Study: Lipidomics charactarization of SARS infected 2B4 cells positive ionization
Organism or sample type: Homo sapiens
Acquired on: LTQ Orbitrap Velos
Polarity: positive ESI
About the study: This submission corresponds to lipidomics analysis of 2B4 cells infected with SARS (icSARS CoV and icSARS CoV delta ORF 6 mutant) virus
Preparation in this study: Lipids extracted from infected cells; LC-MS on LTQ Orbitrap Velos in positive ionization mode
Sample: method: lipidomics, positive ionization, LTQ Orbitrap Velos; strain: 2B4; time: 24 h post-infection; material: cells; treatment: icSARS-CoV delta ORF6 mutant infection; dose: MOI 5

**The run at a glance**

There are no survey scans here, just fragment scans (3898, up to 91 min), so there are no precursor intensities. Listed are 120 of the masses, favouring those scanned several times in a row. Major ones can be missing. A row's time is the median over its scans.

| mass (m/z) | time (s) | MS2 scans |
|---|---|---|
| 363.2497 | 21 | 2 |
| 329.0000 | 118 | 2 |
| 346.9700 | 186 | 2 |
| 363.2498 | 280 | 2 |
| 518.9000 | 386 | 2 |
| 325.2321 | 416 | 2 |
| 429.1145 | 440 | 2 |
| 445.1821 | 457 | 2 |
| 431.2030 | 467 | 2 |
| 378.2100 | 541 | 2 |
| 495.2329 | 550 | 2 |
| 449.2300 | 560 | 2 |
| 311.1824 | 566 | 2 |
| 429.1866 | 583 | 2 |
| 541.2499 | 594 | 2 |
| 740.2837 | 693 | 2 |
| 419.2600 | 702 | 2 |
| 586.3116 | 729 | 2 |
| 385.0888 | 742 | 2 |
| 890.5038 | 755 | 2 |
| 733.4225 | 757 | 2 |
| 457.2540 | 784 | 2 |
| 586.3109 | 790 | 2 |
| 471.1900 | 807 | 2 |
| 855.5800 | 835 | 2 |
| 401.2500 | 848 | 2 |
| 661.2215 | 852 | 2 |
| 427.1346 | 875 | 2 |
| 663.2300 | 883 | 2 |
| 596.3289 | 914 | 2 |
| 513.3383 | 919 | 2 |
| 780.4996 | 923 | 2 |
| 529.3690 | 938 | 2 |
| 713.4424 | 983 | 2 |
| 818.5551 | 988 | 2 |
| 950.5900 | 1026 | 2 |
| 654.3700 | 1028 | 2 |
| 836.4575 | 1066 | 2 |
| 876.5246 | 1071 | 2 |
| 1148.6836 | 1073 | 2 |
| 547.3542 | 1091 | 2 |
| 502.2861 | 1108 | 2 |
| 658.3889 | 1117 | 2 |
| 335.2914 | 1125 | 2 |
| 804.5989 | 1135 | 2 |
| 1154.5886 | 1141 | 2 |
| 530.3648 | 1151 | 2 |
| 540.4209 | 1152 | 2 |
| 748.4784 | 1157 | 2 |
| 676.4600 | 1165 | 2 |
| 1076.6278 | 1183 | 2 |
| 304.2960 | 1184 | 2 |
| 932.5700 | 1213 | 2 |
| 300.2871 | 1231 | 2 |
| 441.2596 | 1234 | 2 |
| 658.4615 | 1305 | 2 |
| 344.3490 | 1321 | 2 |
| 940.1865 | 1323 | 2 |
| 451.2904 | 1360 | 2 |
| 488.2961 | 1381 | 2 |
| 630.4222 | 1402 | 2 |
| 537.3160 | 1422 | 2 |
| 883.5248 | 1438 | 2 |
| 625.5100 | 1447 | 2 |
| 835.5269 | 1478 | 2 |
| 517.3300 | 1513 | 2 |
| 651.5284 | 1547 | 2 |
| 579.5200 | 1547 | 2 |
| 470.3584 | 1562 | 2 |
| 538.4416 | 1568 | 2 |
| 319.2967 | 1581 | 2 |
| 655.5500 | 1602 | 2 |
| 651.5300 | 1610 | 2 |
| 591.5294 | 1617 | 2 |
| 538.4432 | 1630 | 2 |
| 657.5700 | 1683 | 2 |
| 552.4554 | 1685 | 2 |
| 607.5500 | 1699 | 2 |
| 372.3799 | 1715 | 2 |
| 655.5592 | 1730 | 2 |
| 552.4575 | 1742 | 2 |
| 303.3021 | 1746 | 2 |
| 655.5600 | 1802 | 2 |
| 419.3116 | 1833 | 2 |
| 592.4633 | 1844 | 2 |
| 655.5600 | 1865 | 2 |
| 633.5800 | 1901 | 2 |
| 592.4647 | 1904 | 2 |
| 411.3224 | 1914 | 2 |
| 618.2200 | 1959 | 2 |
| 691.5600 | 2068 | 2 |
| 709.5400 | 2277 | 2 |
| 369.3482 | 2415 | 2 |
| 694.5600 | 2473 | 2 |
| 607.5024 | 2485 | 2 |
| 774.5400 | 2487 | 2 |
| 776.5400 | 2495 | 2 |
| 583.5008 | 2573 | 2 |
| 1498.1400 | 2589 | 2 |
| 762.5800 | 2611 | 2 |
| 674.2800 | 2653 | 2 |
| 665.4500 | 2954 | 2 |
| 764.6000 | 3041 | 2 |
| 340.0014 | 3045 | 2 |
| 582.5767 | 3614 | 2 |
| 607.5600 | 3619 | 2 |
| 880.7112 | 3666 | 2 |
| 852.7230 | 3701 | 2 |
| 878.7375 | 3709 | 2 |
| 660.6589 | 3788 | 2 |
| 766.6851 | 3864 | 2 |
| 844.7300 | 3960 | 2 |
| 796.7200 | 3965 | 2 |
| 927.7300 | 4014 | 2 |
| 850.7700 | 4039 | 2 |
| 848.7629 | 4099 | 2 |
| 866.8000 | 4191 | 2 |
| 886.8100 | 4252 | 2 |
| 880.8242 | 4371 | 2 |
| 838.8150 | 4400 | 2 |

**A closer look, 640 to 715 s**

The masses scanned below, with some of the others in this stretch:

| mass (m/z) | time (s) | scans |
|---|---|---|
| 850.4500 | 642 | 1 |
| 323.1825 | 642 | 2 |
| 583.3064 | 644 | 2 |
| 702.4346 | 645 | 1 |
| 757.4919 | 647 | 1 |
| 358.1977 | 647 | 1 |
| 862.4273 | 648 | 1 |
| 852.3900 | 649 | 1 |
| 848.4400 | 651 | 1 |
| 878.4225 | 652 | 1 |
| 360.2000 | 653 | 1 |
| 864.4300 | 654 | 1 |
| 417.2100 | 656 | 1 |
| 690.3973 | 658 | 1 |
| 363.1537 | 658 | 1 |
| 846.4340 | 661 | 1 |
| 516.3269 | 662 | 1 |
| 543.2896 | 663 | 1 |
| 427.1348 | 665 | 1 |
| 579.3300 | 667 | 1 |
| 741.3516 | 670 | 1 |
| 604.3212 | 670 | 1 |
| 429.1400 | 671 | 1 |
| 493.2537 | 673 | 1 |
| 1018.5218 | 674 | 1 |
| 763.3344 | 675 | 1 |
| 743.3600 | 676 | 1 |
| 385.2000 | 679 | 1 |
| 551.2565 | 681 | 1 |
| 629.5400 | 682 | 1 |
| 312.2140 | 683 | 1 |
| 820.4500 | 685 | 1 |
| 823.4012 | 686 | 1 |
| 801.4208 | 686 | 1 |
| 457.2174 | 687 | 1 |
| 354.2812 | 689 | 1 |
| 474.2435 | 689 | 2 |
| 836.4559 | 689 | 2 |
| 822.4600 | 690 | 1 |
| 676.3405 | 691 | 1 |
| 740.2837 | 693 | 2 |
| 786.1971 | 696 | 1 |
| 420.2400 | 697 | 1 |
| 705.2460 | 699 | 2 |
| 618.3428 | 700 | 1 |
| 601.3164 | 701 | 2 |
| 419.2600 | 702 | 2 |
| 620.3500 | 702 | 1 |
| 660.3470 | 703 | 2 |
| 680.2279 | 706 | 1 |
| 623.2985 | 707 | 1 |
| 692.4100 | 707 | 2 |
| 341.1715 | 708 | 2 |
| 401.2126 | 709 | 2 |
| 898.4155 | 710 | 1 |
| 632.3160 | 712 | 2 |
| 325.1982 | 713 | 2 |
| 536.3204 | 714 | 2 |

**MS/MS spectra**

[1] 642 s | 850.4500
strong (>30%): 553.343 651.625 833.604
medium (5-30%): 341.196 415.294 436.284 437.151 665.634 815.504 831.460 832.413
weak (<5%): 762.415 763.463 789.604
Tentative composition C42H69NNaO15+. A better scan would help confirm this. Much of the strong signal is not assigned to this ion.

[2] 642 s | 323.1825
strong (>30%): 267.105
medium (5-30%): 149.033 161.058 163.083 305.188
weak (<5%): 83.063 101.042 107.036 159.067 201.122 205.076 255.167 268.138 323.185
Tentative composition C18H27O5+. A better scan would help confirm this. Much of the strong signal is not assigned to this ion.

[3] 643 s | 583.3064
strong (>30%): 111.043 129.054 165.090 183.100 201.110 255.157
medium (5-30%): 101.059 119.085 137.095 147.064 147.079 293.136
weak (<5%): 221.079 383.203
Tentative composition C30H47O11+.
Annotated peaks: 101.059 C5H9O2+; 111.043 C6H7O2+; 119.085 C9H11+; 129.054 C6H9O3+; 137.095 C9H13O+; 147.064 C6H11O4+; 147.079 C10H11O+; 165.090 C10H13O2+; 183.100 C10H15O3+; 201.110 C10H17O4+; 221.079 C12H13O4+; 255.157 C14H23O4+; 293.136 C16H21O5+; 383.203 C20H31O7+

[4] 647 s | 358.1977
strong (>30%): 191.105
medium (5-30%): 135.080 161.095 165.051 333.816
[M+NH4]+ of C21H24O4, probably Bisphenol A diglycidyl ether, CC(C)(c1ccc(OCC2CO2)cc1)c1ccc(OCC2CO2)cc1. Class: Benzene and substituted derivatives.
Annotated peaks: 135.080 C9H11O+; 161.095 C11H13O+; 191.105 C12H15O2+ (*C(C)(C)c1ccc(OCC2CO2)cc1)
Candidates for C21H24O4 [M+NH4]+, with the chance of each: Bisphenol A diglycidyl ether, CC(C)(c1ccc(OCC2CO2)cc1)c1ccc(OCC2CO2)cc1, p=0.74; none of these, p=0.26

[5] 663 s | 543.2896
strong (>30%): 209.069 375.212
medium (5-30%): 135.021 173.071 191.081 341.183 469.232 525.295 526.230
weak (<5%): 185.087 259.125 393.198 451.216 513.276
Tentative composition C31H43O8+. A better scan would help confirm this. Much of the strong signal is not assigned to this ion.

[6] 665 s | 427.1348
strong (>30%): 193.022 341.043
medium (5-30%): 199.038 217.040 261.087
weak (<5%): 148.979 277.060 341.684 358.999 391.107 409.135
Tentative composition C23H23O8+. A better scan would help confirm this. Much of the strong signal is not assigned to this ion.

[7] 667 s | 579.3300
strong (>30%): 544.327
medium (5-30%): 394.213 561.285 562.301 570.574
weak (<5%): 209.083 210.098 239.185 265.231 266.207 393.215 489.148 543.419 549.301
Tentative formulas, best first: C29H53N2NaO4PS+, score 0.98. The first would be C29H53N2O4PS as [M+Na]+.

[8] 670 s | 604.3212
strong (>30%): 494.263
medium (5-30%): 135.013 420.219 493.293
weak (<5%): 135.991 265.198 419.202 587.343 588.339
Composition C36H46NO7+; not identified further. Class: Benzene and substituted derivatives. A better scan would help confirm this.
Annotated peaks: 493.293 C34H39NO2+•; 494.263 C30H38O6+•

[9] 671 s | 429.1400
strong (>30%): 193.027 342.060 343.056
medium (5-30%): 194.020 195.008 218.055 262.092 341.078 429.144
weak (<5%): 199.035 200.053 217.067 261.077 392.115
Tentative formulas, best first: C17H25N4O7S+, score 0.20.

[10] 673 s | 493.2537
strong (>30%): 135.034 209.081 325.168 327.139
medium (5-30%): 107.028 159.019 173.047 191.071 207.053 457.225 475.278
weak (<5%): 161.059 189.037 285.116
Composition C30H37O6+; not identified further. A better scan would help confirm this. Much of the strong signal is not assigned to this ion.

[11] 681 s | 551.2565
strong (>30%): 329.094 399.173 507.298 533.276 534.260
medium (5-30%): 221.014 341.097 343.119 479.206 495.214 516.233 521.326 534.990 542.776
Tentative composition C30H40NaO8+.

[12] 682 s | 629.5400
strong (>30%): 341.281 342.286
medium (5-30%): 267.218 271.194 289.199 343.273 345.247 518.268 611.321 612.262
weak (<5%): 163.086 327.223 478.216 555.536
Tentative formulas, best first: C36H73N2O6+, score 0.24.

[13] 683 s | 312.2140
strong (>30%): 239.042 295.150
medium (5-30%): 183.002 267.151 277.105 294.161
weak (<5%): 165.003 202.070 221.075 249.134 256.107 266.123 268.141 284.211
Composition C17H30NO4+; not identified further. A better scan would help confirm this. Much of the strong signal is not assigned to this ion.

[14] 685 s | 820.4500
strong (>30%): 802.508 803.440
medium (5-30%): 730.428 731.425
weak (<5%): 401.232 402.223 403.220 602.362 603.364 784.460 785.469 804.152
Tentative composition C40H68NO16+. What was isolated is the M+2 isotope of that ion.

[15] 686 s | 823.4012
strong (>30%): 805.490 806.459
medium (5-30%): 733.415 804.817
Tentative composition C40H64NaO16+. This ion alone may not settle the call.

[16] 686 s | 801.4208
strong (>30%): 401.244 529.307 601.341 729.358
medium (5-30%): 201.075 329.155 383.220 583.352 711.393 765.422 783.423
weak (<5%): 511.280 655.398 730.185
Tentative composition C40H65O16+. A better scan would help confirm this.

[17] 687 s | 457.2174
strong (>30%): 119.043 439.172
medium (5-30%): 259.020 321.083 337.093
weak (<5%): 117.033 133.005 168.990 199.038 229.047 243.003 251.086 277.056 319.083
Tentative composition C26H33O7+. This ion alone may not settle the call. Much of the strong signal is not assigned to this ion.

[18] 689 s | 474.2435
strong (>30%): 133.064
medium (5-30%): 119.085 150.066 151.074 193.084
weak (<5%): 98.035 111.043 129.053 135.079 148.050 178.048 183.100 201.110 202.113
Tentative composition C26H36NO7+. A better scan would help confirm this.
Annotated peaks: 119.085 C9H11+; 133.064 C9H9O+; 135.079 C9H11O+; 151.074 C9H11O2+; 193.084 C11H13O3+

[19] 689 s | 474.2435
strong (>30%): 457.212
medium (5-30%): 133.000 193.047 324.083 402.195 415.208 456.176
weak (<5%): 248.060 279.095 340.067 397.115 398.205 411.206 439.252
Tentative composition C26H36NO7+. A better scan would help confirm this.

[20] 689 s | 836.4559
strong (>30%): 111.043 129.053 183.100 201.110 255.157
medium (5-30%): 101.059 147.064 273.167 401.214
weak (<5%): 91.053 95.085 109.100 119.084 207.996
Likely formula C40H66O17 ([M+NH4]+, ion C40H70NO17+).
Annotated peaks: 101.059 C5H9O2+; 111.043 C6H7O2+; 129.053 C6H9O3+; 147.064 C6H11O4+; 183.100 C10H15O3+; 201.110 C10H17O4+; 255.157 C14H23O4+; 273.167 C14H25O5+; 401.214 C20H33O8+
Candidates for C40H66O17 [M+NH4]+, with the chance of each: O=C(O)CCCCC(=O)OCCCCOC(=O)CCCCC(=O)OCCCCOC(=O)CCCCC(=O)OCCCCOC(=O)CCCCC(=O)OCCCCO (in silico), p=0.20; none of these, p=0.80

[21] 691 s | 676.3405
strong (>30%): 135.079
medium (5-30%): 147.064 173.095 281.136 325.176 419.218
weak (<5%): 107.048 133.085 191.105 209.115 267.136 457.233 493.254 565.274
Low-mass fragments fit 147.064 C6H11O4+, 135.079 C9H11O+.

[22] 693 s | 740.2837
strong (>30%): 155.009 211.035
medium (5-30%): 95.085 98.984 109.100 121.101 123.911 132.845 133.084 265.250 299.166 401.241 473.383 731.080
Low-mass fragments fit 121.101 C9H13+, 109.100 C8H13+, 95.085 C7H11+.

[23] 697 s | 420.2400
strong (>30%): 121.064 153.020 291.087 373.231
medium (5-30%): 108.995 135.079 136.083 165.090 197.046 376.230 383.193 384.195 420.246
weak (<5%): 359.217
Low-mass fragments fit 135.079 C9H11O+, 121.064 C8H9O+.

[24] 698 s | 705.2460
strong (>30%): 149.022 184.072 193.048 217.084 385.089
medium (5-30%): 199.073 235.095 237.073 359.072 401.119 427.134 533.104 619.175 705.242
Tentative formulas, best first: C38H41O13+, score 0.14.

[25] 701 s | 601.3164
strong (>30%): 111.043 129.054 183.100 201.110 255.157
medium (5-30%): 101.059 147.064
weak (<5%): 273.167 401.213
Likely (AA-BD)3 cyclic, O=C1CCCCC(=O)OCCCCOC(=O)CCCCC(=O)OCCCCOC(=O)CCCCC(=O)OCCCCO1 or a close isomer (C30H48O12, [M+H]+). Class: Carboxylic acids and derivatives.
Annotated peaks: 101.059 C5H9O2+; 111.043 C6H7O2+; 129.054 C6H9O3+; 147.064 C6H11O4+; 183.100 C10H15O3+; 201.110 C10H17O4+; 255.157 C14H23O4+; 401.213 C20H33O8+
Candidates for C30H48O12 [M+H]+, with the chance of each: (AA-BD)3 cyclic, O=C1CCCCC(=O)OCCCCOC(=O)CCCCC(=O)OCCCCOC(=O)CCCCC(=O)OCCCCO1, p=0.40; none of these, p=0.60

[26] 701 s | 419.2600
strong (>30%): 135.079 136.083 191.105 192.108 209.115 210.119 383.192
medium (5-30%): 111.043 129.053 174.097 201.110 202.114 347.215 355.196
Low-mass fragments fit 135.079 C9H11O+, 129.053 C6H9O3+, 111.043 C6H7O2+.

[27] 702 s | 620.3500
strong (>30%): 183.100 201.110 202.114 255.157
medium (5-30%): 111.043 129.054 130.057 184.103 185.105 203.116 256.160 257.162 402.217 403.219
Tentatively (AA-BD)3 cyclic, O=C1CCCCC(=O)OCCCCOC(=O)CCCCC(=O)OCCCCOC(=O)CCCCC(=O)OCCCCO1 (C30H48O12, [M+NH4]+). What was isolated is the M+2 isotope of that ion.

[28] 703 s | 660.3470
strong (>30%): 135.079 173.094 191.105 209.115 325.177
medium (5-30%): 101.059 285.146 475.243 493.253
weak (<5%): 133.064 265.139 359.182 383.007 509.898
[M+NH4]+ of C39H46O8, probably CC(C)(c1ccc(OCC(O)CO)cc1)c1ccc(OCC(O)COc2ccc(C(C)(C)c3ccc(OCC4CO4)cc3)cc2)cc1. Class: Benzene and substituted derivatives.
Annotated peaks: 101.059 C5H9O2+; 135.079 C9H11O+; 173.094 C12H13O+; 191.105 C12H15O2+ (*C(C)(C)c1ccc(OCC2CO2)cc1); 209.115 C12H17O3+ (*C(C)(C)c1ccc(OCC(O)CO)cc1); 285.146 C18H21O3+; 325.177 C21H25O3+; 475.243 C30H35O5+; 493.253 C30H37O6+
Candidates for C39H46O8 [M+NH4]+, with the chance of each: CC(C)(c1ccc(OCC(O)CO)cc1)c1ccc(OCC(O)COc2ccc(C(C)(C)c3ccc(OCC4CO4)cc3)cc2)cc1, p=0.77; none of these, p=0.23

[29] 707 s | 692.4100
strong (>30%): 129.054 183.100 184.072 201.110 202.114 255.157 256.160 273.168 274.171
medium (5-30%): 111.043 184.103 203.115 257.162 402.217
Low-mass fragments fit 129.054 C6H9O3+, 111.043 C6H7O2+.

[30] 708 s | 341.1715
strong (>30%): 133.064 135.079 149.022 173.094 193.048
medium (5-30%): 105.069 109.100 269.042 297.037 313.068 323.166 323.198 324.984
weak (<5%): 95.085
Composition C21H25O4+; not identified further.
Annotated peaks: 95.085 C7H11+; 105.069 C8H9+; 109.100 C8H13+; 133.064 C9H9O+; 135.079 C9H11O+; 149.022 C8H5O3+; 173.094 C12H13O+; 193.048 C10H9O4+

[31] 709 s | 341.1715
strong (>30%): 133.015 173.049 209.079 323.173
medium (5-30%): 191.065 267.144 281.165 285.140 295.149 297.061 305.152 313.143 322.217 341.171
Composition C21H25O4+; not identified further. A better scan would help confirm this. Much of the strong signal is not assigned to this ion.

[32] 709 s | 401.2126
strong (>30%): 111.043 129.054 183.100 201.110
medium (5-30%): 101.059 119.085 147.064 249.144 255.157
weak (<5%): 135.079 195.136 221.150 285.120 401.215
Composition C20H33O8+; not identified further. Class: Carboxylic acids and derivatives.
Annotated peaks: 101.059 C5H9O2+; 111.043 C6H7O2+; 119.085 C9H11+; 129.054 C6H9O3+; 147.064 C6H11O4+; 183.100 C10H15O3+; 201.110 C10H17O4+; 255.157 C14H23O4+; 401.215 C20H33O8+ precursor

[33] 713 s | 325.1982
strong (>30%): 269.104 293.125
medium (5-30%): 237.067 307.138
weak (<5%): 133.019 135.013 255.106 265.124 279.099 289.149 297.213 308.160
Tentative composition C18H29O5+. A better scan would help confirm this. Much of the strong signal is not assigned to this ion.

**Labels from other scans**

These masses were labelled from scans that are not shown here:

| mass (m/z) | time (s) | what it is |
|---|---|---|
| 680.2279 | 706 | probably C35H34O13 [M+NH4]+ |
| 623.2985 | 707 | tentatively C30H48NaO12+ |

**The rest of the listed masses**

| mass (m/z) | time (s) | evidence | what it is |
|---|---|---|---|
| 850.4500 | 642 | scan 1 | tentatively C42H69NNaO15+ (the spectrum may be mixed) |
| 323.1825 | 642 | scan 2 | tentatively C18H27O5+ (the spectrum may be mixed) |
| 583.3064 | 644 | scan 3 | tentatively C30H47O11+ |
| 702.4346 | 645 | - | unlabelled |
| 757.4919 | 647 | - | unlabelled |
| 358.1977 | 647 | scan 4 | likely Bisphenol A diglycidyl ether, C21H24O4 [M+NH4]+, usually a lab contaminant |
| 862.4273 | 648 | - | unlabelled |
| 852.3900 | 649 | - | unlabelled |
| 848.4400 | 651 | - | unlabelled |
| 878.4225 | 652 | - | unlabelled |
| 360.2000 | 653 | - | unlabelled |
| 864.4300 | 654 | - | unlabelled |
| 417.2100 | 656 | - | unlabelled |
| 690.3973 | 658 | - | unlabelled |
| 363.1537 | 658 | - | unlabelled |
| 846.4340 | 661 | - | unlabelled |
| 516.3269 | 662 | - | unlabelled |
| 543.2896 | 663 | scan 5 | tentatively C31H43O8+ (the spectrum may be mixed) |
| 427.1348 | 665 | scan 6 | tentatively C23H23O8+ (the spectrum may be mixed) |
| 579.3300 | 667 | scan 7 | unlabelled |
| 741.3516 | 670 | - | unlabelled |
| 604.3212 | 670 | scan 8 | probably C36H46NO7+ |
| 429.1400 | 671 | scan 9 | unlabelled |
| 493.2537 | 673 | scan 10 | probably C30H37O6+ (the spectrum may be mixed) |
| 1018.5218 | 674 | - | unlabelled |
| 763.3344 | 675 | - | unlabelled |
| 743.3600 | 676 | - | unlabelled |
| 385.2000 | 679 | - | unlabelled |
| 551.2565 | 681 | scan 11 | tentatively C30H40NaO8+ |
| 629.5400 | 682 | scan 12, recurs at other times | unlabelled (perhaps background, or a peak's tail) |
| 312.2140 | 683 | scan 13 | probably C17H30NO4+ (the spectrum may be mixed) |
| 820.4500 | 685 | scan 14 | perhaps an isotope peak of C40H68NO16+ |
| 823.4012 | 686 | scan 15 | tentatively C40H64NaO16+ |
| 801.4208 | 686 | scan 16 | tentatively C40H65O16+ |
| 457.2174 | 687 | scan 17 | tentatively C26H33O7+ (the spectrum may be mixed) |
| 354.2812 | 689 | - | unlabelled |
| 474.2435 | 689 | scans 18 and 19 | tentatively C26H36NO7+ |
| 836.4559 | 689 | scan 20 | probably C40H66O17 [M+NH4]+ |
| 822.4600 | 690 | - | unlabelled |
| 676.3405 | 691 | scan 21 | unlabelled |
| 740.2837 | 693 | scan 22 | unlabelled |
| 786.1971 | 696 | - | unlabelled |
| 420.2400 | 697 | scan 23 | unlabelled |
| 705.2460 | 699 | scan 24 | unlabelled |
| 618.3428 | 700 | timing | probably [M+NH4]+ of the molecule that gives 601.3164 (likely (AA-BD)3 cyclic or an isomer), usually a lab contaminant |
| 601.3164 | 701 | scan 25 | likely (AA-BD)3 cyclic or an isomer, C30H48O12 [M+H]+, usually a lab contaminant |
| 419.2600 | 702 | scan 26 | unlabelled |
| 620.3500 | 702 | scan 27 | perhaps an isotope peak of C30H52NO12+ |
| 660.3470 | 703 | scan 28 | likely CC(C)(c1ccc(OCC(O)CO)cc1)c1ccc(OCC(O)COc2ccc(C(C)(C)c3ccc(OCC4CO4)cc3)cc2)cc1, C39H46O8 [M+NH4]+, usually a lab contaminant |
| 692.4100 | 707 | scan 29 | unlabelled |
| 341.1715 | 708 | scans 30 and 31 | C21H25O4+ |
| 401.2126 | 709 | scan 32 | C20H33O8+ |
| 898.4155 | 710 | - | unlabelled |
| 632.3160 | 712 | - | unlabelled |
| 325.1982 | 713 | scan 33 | tentatively C18H29O5+ (the spectrum may be mixed) |
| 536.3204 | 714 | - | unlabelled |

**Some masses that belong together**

- At 701 s, 2 masses probably come from one molecule, likely (AA-BD)3 cyclic or an isomer (C30H48O12), usually a lab contaminant: 601.3164 [M+H]+ and 618.3428 [M+NH4]+.